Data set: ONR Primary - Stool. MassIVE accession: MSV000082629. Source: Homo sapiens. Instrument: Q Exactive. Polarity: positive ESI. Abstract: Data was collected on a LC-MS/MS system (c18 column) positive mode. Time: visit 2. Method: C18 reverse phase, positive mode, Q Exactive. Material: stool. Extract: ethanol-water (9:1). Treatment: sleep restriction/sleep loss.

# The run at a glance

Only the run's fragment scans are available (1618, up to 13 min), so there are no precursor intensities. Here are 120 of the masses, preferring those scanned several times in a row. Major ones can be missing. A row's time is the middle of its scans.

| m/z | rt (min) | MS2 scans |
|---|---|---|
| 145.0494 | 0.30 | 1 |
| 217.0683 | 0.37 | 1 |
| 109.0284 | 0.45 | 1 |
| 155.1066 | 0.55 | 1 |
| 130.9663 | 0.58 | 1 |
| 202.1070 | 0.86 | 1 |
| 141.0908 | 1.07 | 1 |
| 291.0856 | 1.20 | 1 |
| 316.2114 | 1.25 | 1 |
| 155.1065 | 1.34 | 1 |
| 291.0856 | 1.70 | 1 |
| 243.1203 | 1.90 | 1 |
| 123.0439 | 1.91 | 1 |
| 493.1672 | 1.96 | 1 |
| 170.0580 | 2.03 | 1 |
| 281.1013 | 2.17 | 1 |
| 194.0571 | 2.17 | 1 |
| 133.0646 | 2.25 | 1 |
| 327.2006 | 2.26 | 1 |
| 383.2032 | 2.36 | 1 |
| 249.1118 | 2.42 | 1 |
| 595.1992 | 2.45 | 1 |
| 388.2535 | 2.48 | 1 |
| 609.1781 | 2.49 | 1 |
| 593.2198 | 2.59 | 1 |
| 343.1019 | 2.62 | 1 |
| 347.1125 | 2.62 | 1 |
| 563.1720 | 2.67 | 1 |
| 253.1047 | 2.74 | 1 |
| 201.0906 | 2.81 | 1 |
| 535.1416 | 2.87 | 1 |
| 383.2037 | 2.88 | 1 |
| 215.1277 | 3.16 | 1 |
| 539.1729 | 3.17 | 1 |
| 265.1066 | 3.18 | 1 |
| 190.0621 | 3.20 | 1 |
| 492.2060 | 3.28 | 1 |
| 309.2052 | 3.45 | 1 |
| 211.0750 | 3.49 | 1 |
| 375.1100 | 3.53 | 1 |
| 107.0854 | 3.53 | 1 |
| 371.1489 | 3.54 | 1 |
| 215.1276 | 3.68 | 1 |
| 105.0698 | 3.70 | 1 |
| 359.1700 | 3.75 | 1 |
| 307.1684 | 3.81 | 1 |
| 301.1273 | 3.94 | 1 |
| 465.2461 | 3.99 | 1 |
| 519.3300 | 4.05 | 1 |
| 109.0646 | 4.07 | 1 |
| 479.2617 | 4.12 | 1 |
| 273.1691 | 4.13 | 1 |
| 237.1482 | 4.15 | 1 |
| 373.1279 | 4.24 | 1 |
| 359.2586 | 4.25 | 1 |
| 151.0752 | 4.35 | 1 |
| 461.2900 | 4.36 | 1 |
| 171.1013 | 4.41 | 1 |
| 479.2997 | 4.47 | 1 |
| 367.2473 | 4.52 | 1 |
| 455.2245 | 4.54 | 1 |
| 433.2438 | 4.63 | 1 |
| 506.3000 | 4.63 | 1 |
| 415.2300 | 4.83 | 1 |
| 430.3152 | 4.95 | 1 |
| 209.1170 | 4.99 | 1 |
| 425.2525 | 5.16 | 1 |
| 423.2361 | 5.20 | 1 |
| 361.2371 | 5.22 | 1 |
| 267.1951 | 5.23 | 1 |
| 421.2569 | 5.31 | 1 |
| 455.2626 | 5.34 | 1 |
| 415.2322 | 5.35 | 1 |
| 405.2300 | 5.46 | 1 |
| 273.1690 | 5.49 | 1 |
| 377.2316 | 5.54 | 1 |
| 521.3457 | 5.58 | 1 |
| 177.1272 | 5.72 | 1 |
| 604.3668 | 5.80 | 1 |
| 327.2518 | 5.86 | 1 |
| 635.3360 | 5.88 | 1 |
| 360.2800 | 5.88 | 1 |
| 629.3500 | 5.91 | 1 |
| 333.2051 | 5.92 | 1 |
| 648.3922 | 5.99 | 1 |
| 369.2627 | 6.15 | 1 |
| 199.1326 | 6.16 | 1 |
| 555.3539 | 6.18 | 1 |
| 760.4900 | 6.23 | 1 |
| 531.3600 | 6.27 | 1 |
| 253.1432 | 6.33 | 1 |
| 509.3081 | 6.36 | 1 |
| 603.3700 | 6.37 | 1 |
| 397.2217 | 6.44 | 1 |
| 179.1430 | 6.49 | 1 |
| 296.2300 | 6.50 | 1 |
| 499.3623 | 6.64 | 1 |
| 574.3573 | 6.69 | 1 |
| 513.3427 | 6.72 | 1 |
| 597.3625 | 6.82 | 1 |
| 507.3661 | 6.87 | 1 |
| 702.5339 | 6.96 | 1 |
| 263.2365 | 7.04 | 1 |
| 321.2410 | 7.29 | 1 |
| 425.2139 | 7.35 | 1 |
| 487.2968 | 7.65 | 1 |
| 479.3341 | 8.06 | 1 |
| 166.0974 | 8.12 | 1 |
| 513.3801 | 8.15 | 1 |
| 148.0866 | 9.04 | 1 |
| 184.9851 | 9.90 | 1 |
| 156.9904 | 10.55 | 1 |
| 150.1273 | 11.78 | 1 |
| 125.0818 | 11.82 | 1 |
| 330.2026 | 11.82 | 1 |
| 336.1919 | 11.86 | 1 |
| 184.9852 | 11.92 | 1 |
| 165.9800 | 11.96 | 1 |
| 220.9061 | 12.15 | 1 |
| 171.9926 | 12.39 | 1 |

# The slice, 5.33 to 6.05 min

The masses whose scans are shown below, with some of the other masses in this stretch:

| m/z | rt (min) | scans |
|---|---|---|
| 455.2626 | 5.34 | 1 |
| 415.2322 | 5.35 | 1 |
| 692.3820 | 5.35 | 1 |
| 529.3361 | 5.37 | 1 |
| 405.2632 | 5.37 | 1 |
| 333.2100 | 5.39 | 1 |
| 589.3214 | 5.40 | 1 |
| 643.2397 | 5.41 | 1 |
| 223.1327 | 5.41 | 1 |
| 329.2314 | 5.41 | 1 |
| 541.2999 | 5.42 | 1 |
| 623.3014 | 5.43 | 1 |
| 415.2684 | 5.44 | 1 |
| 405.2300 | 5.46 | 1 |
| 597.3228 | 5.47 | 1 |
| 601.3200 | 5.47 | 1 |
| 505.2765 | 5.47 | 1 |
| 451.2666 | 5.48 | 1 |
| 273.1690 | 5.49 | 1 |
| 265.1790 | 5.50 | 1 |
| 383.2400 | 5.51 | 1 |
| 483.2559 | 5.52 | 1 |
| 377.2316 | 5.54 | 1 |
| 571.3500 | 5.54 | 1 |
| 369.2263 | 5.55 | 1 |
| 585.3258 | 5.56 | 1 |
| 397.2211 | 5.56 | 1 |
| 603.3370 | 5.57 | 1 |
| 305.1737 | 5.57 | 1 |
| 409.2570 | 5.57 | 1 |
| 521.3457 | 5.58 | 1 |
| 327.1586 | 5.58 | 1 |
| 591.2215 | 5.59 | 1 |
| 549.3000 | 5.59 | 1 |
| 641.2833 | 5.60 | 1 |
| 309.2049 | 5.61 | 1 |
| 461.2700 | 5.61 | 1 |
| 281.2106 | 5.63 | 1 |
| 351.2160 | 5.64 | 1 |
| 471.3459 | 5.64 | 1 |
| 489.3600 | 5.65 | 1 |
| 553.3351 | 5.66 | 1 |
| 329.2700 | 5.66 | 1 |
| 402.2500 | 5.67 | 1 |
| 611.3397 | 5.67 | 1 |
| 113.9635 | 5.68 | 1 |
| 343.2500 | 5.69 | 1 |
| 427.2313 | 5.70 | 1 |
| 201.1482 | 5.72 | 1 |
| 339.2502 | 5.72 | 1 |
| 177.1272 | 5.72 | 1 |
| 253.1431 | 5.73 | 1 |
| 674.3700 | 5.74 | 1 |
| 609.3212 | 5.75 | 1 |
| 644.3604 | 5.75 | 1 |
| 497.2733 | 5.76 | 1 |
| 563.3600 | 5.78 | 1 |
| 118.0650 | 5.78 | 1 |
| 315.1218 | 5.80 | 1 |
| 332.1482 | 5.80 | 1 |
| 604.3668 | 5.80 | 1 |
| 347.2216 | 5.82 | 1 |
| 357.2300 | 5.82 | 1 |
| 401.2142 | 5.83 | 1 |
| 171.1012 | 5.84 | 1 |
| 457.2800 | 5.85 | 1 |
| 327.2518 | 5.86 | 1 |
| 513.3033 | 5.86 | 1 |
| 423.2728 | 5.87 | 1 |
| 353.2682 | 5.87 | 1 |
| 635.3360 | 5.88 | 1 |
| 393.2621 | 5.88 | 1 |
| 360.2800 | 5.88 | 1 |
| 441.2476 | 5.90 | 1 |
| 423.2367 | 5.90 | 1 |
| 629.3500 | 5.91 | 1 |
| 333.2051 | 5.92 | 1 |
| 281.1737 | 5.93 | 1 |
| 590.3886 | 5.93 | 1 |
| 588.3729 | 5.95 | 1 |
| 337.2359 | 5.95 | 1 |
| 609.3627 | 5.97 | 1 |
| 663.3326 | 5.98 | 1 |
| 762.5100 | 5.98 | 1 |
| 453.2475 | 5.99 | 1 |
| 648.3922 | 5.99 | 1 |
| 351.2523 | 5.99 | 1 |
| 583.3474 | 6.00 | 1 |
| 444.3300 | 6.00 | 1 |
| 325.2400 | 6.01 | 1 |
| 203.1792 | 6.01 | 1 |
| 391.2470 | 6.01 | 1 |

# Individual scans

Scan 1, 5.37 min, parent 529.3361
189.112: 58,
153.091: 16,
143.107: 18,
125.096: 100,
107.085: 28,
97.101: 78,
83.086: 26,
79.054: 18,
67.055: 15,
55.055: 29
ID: Tentative composition C28H49O9+. Another ion of the same compound would help confirm this.
Assigned peaks:
55.055 = C4H7+
67.055 = C5H7+
79.054 = C6H7+
83.086 = C6H11+
97.101 = C7H13+
107.085 = C8H11+
143.107 = C8H15O2+
153.091 = C9H13O2+
189.112 = C9H17O4+

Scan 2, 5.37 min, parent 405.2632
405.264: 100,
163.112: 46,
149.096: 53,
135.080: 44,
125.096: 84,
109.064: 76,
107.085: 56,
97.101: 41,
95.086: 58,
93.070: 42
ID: Tentative composition C24H37O5+. This spectrum alone may not be enough to confirm it.
Assigned peaks:
93.070 = C7H9+
95.086 = C7H11+
97.101 = C7H13+
107.085 = C8H11+
109.064 = C7H9O+
149.096 = C10H13O+
163.112 = C11H15O+
405.264 = precursor
Structure candidates for C24H36O5 [M+H]+, most likely first:
7beta-hydroxy-3,12-dioxo-5beta-cholan-24-oate, CC(CCC(=O)O)C1CCC2C3C(O)CC4CC(=O)CCC4(C)C3CC(=O)C12C 8%
3alpha,12alpha-Dihydroxy-6-oxo-5beta-chol-7-en-24-oic Acid, CC(CCC(=O)O)C1CCC2C3=CC(=O)C4CC(O)CCC4(C)C3CC(O)C21C 5%
none of these 87%

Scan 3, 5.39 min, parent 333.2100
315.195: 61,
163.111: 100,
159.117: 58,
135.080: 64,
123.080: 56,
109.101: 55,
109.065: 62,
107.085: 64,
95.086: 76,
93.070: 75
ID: By mass alone: 159.117 C12H15+, 109.101 C8H13+, 109.065 C7H9O+, 107.085 C8H11+, 95.086 C7H11+, 93.070 C7H9+.

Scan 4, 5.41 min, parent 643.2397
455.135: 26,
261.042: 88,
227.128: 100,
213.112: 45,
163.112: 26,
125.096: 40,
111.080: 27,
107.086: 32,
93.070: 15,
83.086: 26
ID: By mass alone: 163.112 C11H15O+, 111.080 C7H11O+, 107.086 C8H11+, 93.070 C7H9+, 83.086 C6H11+.

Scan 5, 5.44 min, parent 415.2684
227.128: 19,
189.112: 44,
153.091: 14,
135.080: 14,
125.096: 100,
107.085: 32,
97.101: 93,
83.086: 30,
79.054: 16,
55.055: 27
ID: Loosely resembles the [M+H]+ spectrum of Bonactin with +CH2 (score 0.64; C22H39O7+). Candidate ion formulas, none certain: C22H39O7+, score 0.90. The first would be C22H38O7 as [M+H]+. If C22H39O7+: assigned ions: 227.128 C12H19O4+, 189.112 C9H17O4+, 153.091 C9H13O2+, 107.085 C8H11+, 97.101 C7H13+, 83.086 C6H11+, 79.054 C6H7+, 55.055 C4H7+.

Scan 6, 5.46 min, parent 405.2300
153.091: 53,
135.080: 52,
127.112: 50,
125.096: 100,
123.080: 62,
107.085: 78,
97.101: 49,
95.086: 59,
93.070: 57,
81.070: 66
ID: Candidate ion formulas, none certain: C20H37O6S+, score 0.26. By mass alone: 153.091 C9H13O2+, 127.112 C8H15O+, 107.085 C8H11+, 97.101 C7H13+, 95.086 C7H11+, 93.070 C7H9+, 81.070 C6H9+.

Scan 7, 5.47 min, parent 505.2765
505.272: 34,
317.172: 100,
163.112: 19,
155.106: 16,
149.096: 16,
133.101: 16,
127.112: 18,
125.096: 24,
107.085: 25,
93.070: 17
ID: Ion C26H42NaO8+, likely [M+Na]+ of C26H42O8; structure open.
Assigned peaks:
93.070 = C7H9+
107.085 = C8H11+
127.112 = C8H15O+
149.096 = C10H13O+
155.106 = C9H15O2+
163.112 = C11H15O+
317.172 = C17H26NaO4+
505.272 = precursor

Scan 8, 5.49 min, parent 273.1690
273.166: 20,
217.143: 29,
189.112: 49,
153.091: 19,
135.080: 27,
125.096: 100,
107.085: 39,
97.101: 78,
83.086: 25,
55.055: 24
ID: Ion C14H25O5+, likely [M+H]+ of C14H24O5; structure open.
Assigned peaks:
55.055 = C4H7+
83.086 = C6H11+
97.101 = C7H13+
107.085 = C8H11+
153.091 = C9H13O2+
189.112 = C9H17O4+ (C5H8O lost)
217.143 = C11H21O4+ (C3H4O lost)

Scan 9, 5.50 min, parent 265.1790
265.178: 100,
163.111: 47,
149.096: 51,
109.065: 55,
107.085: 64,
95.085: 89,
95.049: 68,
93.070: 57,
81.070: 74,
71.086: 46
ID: Composition C16H25O3+; not identified further.
Assigned peaks:
71.086 = C5H11+
81.070 = C6H9+
93.070 = C7H9+
95.049 = C6H7O+
95.085 = C7H11+
107.085 = C8H11+
109.065 = C7H9O+
149.096 = C10H13O+
163.111 = C11H15O+
265.178 = precursor

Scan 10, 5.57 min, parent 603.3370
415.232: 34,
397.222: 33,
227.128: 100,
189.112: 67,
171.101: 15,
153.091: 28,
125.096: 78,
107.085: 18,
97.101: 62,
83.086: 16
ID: Composition C30H51O12+; not identified further.
Assigned peaks:
83.086 = C6H11+
97.101 = C7H13+
107.085 = C8H11+
153.091 = C9H13O2+
171.101 = C9H15O3+
189.112 = C9H17O4+
227.128 = C12H19O4+
397.222 = C21H33O7+
415.232 = C21H35O8+

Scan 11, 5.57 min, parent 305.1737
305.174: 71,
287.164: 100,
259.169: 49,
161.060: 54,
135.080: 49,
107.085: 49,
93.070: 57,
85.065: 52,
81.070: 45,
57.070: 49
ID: Tentative composition C18H25O4+.
Assigned peaks:
57.070 = C4H9+
81.070 = C6H9+
85.065 = C5H9O+
93.070 = C7H9+
107.085 = C8H11+
161.060 = C10H9O2+
259.169 = C17H23O2+ (CH2O2 lost)
287.164 = C18H23O3+ (H2O lost)
305.174 = precursor

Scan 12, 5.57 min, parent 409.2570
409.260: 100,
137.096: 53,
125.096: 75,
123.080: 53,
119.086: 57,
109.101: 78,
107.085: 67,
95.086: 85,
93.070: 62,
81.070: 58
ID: Composition C23H37O6+; not identified further. Another ion of the same compound would help confirm this.
Assigned peaks:
81.070 = C6H9+
93.070 = C7H9+
95.086 = C7H11+
107.085 = C8H11+
109.101 = C8H13+
119.086 = C9H11+
137.096 = C9H13O+
409.260 = precursor

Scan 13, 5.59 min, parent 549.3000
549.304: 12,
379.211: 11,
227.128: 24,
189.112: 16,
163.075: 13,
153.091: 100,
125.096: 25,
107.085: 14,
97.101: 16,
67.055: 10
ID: By mass alone: 153.091 C9H13O2+, 107.085 C8H11+, 97.101 C7H13+, 67.055 C5H7+.

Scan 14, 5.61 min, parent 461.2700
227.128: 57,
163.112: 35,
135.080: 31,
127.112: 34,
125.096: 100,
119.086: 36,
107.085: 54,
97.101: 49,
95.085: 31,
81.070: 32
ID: By mass alone: 163.112 C11H15O+, 127.112 C8H15O+, 119.086 C9H11+, 107.085 C8H11+, 97.101 C7H13+, 95.085 C7H11+, 81.070 C6H9+.

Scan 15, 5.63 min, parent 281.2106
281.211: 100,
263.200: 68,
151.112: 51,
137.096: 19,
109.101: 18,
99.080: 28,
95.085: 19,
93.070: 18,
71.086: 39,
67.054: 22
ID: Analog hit: FA 18:2;O3 | [M+H-2H2O]+ | delta -12.0000 | -C. That gives C17H29O3+. The scaffold is a hypothesis.
Assigned peaks:
67.054 = C5H7+
71.086 = C5H11+
93.070 = C7H9+
95.085 = C7H11+
109.101 = C8H13+
137.096 = C9H13O+
151.112 = C10H15O+
263.200 = C17H27O2+ (H2O lost)
281.211 = precursor

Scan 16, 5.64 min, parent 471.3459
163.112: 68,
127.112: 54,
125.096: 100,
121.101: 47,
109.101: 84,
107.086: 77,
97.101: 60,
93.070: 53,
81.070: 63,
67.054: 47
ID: Composition C30H47O4+; not identified further. Another ion of the same compound would help confirm this.
Assigned peaks:
67.054 = C5H7+
81.070 = C6H9+
93.070 = C7H9+
97.101 = C7H13+
107.086 = C8H11+
109.101 = C8H13+
127.112 = C8H15O+
163.112 = C11H15O+

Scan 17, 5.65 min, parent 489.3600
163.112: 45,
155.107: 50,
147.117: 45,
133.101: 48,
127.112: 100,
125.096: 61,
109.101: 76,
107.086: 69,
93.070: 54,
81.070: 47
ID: Candidate ion formulas, none certain: C27H53O5S+, score 0.57; C29H50N2O2P+, score 0.10. The first would be C27H52O5S as [M+H]+. If C27H53O5S+: fragment formulas: 163.112 C11H15O+, 155.107 C9H15O2+, 147.117 C11H15+, 127.112 C8H15O+, 109.101 C8H13+, 107.086 C8H11+, 93.070 C7H9+, 81.070 C6H9+.

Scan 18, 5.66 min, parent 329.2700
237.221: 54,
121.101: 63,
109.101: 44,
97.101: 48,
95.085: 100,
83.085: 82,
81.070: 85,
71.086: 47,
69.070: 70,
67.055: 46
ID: Candidate ion formulas, none certain: C20H33N4+, score 0.43. By mass alone: 109.101 C8H13+, 97.101 C7H13+, 95.085 C7H11+, 83.085 C6H11+, 81.070 C6H9+, 71.086 C5H11+, 69.070 C5H9+, 67.055 C5H7+.

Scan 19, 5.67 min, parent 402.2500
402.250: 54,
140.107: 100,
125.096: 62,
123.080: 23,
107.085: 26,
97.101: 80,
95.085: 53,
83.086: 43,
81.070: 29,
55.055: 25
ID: By mass alone: 140.107 C8H14NO+, 107.085 C8H11+, 97.101 C7H13+, 95.085 C7H11+, 83.086 C6H11+, 81.070 C6H9+, 55.055 C4H7+.

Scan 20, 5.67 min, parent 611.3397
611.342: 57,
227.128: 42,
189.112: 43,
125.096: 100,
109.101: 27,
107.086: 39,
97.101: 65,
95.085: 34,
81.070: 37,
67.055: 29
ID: Candidate ion formulas, none certain: C32H51O11+, score 0.18. By mass alone: 109.101 C8H13+, 107.086 C8H11+, 97.101 C7H13+, 95.085 C7H11+, 81.070 C6H9+, 67.055 C5H7+.

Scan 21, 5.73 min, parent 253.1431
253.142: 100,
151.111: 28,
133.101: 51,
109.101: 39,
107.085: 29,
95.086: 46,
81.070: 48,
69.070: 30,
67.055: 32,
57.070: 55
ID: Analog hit: Jasmonic acid | CCC=CCC1C(=O)CCC1CC(=O)O | [M+H]+ | delta +42.0106 | +C2H2O. Formula C14H20O4, [M+H]+. Treat the relationship as a lead only.
Assigned peaks:
57.070 = C4H9+
67.055 = C5H7+
69.070 = C5H9+
81.070 = C6H9+
95.086 = C7H11+
107.085 = C8H11+
109.101 = C8H13+
151.111 = C10H15O+
253.142 = precursor

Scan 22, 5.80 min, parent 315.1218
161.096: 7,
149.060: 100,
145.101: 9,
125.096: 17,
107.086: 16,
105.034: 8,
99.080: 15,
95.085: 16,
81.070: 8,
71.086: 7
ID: Tentative composition C18H19O5+.
Assigned peaks:
71.086 = C5H11+
81.070 = C6H9+
95.085 = C7H11+
99.080 = C6H11O+
105.034 = C7H5O+
107.086 = C8H11+
145.101 = C11H13+
149.060 = C9H9O2+
161.096 = C11H13O+
Structure candidates for C18H18O5 [M+H]+, most likely first:
Diethylene glycol dibenzoate, O=C(OCCOCCOC(=O)c1ccccc1)c1ccccc1 14%
none of these 86%

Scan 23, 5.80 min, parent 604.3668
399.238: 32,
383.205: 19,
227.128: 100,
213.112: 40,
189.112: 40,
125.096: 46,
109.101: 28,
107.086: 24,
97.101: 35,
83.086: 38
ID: Ion C30H54NO11+, likely [M+NH4]+ of C30H50O11; structure open.
Assigned peaks:
83.086 = C6H11+
97.101 = C7H13+
107.086 = C8H11+
109.101 = C8H13+
189.112 = C9H17O4+
213.112 = C11H17O4+
227.128 = C12H19O4+
383.205 = C20H31O7+
399.238 = C21H35O7+

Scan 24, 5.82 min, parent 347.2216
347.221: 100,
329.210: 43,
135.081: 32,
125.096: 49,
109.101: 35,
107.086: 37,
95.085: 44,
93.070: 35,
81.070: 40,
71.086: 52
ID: Composition C21H31O4+; not identified further.
Assigned peaks:
71.086 = C5H11+
81.070 = C6H9+
93.070 = C7H9+
95.085 = C7H11+
107.086 = C8H11+
109.101 = C8H13+
329.210 = C21H29O3+ (H2O lost)
347.221 = precursor
Structure candidates for C21H32O5 [M+H-H2O]+, most likely first:
Pteridic acid A, CCC1C=CC2(OC1C)OC(C(C)C=CC=CC(=O)O)C(C)C(O)C2C 6%
CCCCCC(=O)C1C(=O)OC2(C)C(=O)C3COC(CCC)CC3CC12 4%
none of these 90%

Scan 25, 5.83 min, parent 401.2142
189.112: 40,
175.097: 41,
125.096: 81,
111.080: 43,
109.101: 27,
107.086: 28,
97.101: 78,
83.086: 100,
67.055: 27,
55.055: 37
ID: Composition C18H34NaO8+; not identified further. Another ion of the same compound would help confirm this.
Assigned peaks:
55.055 = C4H7+
67.055 = C5H7+
83.086 = C6H11+
97.101 = C7H13+
107.086 = C8H11+
109.101 = C8H13+
111.080 = C7H11O+
175.097 = C8H15O4+
189.112 = C9H17O4+

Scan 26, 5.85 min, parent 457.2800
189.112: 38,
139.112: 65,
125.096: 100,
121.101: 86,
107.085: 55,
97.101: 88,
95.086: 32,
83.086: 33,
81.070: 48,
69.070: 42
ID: Tentative composition C24H41O8+.
Assigned peaks:
69.070 = C5H9+
81.070 = C6H9+
83.086 = C6H11+
95.086 = C7H11+
97.101 = C7H13+
107.085 = C8H11+
139.112 = C9H15O+
189.112 = C9H17O4+

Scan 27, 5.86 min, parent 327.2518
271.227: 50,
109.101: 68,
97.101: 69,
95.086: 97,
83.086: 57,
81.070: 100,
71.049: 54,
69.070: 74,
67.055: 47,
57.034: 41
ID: Composition C19H35O4+; not identified further.
Assigned peaks:
57.034 = C3H5O+
67.055 = C5H7+
69.070 = C5H9+
71.049 = C4H7O+
81.070 = C6H9+
83.086 = C6H11+
95.086 = C7H11+
97.101 = C7H13+
109.101 = C8H13+
271.227 = C16H31O3+ (C3H4O lost)

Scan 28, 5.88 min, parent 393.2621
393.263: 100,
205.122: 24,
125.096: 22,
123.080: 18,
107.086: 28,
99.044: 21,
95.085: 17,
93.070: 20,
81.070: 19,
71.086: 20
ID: Tentative composition C23H37O5+.
Assigned peaks:
71.086 = C5H11+
81.070 = C6H9+
93.070 = C7H9+
95.085 = C7H11+
99.044 = C5H7O2+
107.086 = C8H11+
205.122 = C13H17O2+
393.263 = precursor

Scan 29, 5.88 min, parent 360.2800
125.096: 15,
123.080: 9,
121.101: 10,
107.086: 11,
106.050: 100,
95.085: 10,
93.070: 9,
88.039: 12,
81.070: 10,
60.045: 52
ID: By mass alone: 107.086 C8H11+, 106.050 C3H8NO3+, 95.085 C7H11+, 93.070 C7H9+, 88.039 C3H6NO2+, 81.070 C6H9+, 60.045 C2H6NO+.

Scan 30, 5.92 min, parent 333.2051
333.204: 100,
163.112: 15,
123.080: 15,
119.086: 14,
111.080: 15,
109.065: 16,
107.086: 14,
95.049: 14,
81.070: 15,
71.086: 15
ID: Composition C20H29O4+; not identified further.
Assigned peaks:
71.086 = C5H11+
81.070 = C6H9+
95.049 = C6H7O+
107.086 = C8H11+
109.065 = C7H9O+
111.080 = C7H11O+
119.086 = C9H11+
163.112 = C11H15O+
333.204 = precursor

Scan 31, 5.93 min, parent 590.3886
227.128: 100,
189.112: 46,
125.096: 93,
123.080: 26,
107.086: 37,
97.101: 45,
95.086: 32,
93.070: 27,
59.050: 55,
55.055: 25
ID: Candidate ion formulas, none certain: C30H56NO10+, score 0.74. If C30H56NO10+: assigned product ions: 227.128 C12H19O4+, 189.112 C9H17O4+, 107.086 C8H11+, 97.101 C7H13+, 95.086 C7H11+, 93.070 C7H9+, 59.050 C3H7O+, 55.055 C4H7+.

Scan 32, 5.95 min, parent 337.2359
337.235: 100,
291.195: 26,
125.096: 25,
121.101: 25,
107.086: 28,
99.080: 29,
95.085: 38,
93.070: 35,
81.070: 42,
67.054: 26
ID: Composition C20H33O4+; not identified further.
Assigned peaks:
67.054 = C5H7+
81.070 = C6H9+
93.070 = C7H9+
95.085 = C7H11+
99.080 = C6H11O+
107.086 = C8H11+
291.195 = C18H27O3+ (C2H6O lost)
337.235 = precursor

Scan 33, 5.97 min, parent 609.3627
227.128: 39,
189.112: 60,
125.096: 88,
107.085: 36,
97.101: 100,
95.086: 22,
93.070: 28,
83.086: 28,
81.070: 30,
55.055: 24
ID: Candidate ion formulas, none certain: C33H53O10+, score 0.85. If C33H53O10+: assigned ions: 227.128 C12H19O4+, 189.112 C9H17O4+, 107.085 C8H11+, 97.101 C7H13+, 95.086 C7H11+, 93.070 C7H9+, 83.086 C6H11+, 81.070 C6H9+, 55.055 C4H7+.

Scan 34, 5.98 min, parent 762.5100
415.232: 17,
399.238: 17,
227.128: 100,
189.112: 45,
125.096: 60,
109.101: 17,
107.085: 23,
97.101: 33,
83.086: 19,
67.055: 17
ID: By mass alone: 109.101 C8H13+, 107.085 C8H11+, 97.101 C7H13+, 83.086 C6H11+, 67.055 C5H7+.

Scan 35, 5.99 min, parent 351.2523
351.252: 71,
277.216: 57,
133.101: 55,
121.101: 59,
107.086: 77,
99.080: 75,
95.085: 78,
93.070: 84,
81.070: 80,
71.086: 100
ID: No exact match. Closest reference: FA 18:3;O ([M+H]+ 295.2268), shifted by +56.0262 (+C3H4O). Formula C21H34O4, [M+H]+. Treat the relationship as a lead only.
Assigned peaks:
71.086 = C5H11+
81.070 = C6H9+
93.070 = C7H9+
95.085 = C7H11+
99.080 = C6H11O+
107.086 = C8H11+
277.216 = C18H29O2+ (C3H6O2 lost)
351.252 = precursor

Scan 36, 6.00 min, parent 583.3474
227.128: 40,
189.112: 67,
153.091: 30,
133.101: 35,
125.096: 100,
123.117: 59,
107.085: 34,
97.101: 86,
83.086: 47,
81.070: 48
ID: Tentative composition C28H53N2NaO7P+. Another ion of the same compound would help confirm this.
Assigned peaks:
81.070 = C6H9+
83.086 = C6H11+
97.101 = C7H13+
107.085 = C8H11+
123.117 = C9H15+
153.091 = C9H13O2+

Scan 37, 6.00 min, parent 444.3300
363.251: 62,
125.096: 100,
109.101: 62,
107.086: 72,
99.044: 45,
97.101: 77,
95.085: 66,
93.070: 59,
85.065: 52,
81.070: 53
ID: Composition C24H46NO6+; not identified further. Another ion of the same compound would help confirm this.
Assigned peaks:
81.070 = C6H9+
85.065 = C5H9O+
93.070 = C7H9+
95.085 = C7H11+
97.101 = C7H13+
99.044 = C5H7O2+
107.086 = C8H11+
109.101 = C8H13+

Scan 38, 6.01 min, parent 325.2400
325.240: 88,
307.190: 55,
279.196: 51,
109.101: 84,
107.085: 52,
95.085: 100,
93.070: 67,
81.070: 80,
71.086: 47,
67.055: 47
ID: By mass alone: 109.101 C8H13+, 107.085 C8H11+, 95.085 C7H11+, 93.070 C7H9+, 81.070 C6H9+, 71.086 C5H11+, 67.055 C5H7+.

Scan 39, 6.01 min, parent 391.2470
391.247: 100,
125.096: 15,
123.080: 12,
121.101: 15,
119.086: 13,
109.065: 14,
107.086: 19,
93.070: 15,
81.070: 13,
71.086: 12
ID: Tentative composition C23H35O5+.
Assigned peaks:
71.086 = C5H11+
81.070 = C6H9+
93.070 = C7H9+
107.086 = C8H11+
109.065 = C7H9O+
119.086 = C9H11+
391.247 = precursor

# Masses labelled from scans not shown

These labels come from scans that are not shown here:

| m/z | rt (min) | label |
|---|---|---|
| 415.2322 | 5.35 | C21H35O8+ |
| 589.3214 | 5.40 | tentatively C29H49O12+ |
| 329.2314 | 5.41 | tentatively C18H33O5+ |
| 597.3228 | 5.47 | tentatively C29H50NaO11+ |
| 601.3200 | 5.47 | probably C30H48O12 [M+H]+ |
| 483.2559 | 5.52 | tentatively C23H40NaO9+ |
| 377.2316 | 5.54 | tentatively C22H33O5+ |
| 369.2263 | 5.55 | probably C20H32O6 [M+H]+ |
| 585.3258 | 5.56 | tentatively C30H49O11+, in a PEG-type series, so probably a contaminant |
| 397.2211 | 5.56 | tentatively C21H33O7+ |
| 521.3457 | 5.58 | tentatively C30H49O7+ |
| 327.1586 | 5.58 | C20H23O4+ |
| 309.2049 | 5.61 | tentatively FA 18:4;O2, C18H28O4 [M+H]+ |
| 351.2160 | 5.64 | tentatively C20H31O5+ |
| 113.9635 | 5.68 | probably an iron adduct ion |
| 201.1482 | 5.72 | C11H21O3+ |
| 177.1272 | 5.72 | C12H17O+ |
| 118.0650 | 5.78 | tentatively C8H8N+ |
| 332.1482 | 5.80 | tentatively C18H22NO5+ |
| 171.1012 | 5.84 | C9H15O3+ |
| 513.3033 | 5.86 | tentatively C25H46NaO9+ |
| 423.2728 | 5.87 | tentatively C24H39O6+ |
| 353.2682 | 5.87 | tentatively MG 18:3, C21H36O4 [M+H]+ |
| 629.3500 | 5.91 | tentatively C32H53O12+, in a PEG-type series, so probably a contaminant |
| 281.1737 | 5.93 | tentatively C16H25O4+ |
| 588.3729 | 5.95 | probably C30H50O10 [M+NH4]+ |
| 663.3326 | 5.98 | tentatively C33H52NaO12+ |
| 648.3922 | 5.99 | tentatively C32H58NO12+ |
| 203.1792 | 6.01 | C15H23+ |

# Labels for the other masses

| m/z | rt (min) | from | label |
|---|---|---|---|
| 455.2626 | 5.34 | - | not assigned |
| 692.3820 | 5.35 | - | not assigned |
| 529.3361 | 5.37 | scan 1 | tentatively C28H49O9+ |
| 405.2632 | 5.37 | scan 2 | tentatively C24H37O5+ |
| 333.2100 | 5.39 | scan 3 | not assigned |
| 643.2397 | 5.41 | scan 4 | not assigned |
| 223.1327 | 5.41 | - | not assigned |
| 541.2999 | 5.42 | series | probably a PEG-type polymer or detergent, in a series with steps of C2H4O |
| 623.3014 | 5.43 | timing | probably [M+Na]+ of the molecule that gives 601.3200 (C30H48O12) |
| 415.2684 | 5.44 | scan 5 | not assigned |
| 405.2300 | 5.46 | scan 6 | not assigned |
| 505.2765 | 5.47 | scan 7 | probably C26H42O8 [M+Na]+ |
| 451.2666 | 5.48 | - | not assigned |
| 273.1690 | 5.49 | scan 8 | probably C14H24O5 [M+H]+ |
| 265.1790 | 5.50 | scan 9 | C16H25O3+ |
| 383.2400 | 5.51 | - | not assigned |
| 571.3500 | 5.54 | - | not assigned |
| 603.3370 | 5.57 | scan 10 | C30H51O12+ |
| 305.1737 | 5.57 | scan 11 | tentatively C18H25O4+ |
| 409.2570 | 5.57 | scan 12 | probably C23H37O6+ |
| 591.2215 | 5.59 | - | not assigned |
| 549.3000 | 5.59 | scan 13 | not assigned |
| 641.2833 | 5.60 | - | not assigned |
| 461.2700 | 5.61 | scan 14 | not assigned |
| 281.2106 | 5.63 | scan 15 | C17H29O3+ |
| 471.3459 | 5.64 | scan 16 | probably C30H47O4+ |
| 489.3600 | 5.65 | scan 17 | not assigned |
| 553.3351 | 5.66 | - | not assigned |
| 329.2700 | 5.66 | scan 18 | not assigned |
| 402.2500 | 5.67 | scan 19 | not assigned |
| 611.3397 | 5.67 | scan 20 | not assigned |
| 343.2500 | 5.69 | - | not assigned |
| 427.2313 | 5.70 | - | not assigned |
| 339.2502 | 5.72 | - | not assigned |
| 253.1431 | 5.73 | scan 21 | probably C14H20O4 [M+H]+ |
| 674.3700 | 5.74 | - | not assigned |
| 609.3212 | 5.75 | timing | probably [M+Na]+ of the molecule that gives 604.3668 (C30H50O11) |
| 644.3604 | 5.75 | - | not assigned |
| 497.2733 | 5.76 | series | probably a PEG-type polymer or detergent, in a series with steps of C2H4O |
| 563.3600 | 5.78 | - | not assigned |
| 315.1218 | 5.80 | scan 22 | tentatively C18H19O5+ |
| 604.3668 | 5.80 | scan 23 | probably C30H50O11 [M+NH4]+ |
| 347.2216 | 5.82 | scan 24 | C21H31O4+ |
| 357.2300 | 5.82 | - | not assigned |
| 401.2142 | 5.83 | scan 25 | probably C18H34NaO8+ |
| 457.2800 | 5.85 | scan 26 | tentatively C24H41O8+ |
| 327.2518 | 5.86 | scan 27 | C19H35O4+ |
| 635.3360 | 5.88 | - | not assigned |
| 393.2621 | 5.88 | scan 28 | tentatively C23H37O5+ |
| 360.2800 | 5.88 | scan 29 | not assigned |
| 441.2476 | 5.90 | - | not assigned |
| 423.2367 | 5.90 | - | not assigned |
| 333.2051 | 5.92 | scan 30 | C20H29O4+ |
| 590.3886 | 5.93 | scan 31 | not assigned |
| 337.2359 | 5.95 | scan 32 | C20H33O4+ |
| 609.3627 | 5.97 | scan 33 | not assigned |
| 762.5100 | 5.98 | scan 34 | not assigned |
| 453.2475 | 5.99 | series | probably a PEG-type polymer or detergent, in a series with steps of C2H4O |
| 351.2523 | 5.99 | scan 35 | probably C21H34O4 [M+H]+ |
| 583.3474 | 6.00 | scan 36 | tentatively C28H53N2NaO7P+ |
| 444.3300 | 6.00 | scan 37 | probably C24H46NO6+ |
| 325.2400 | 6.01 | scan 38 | not assigned |
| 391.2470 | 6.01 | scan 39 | tentatively C23H35O5+ |

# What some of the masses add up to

- At 5.47 min, 2 masses probably come from one molecule, C30H48O12: 601.3200 [M+H]+ and 623.3014 [M+Na]+.
- At 5.80 min, 2 masses probably come from one molecule, C30H50O11: 604.3668 [M+NH4]+ and 609.3212 [M+Na]+.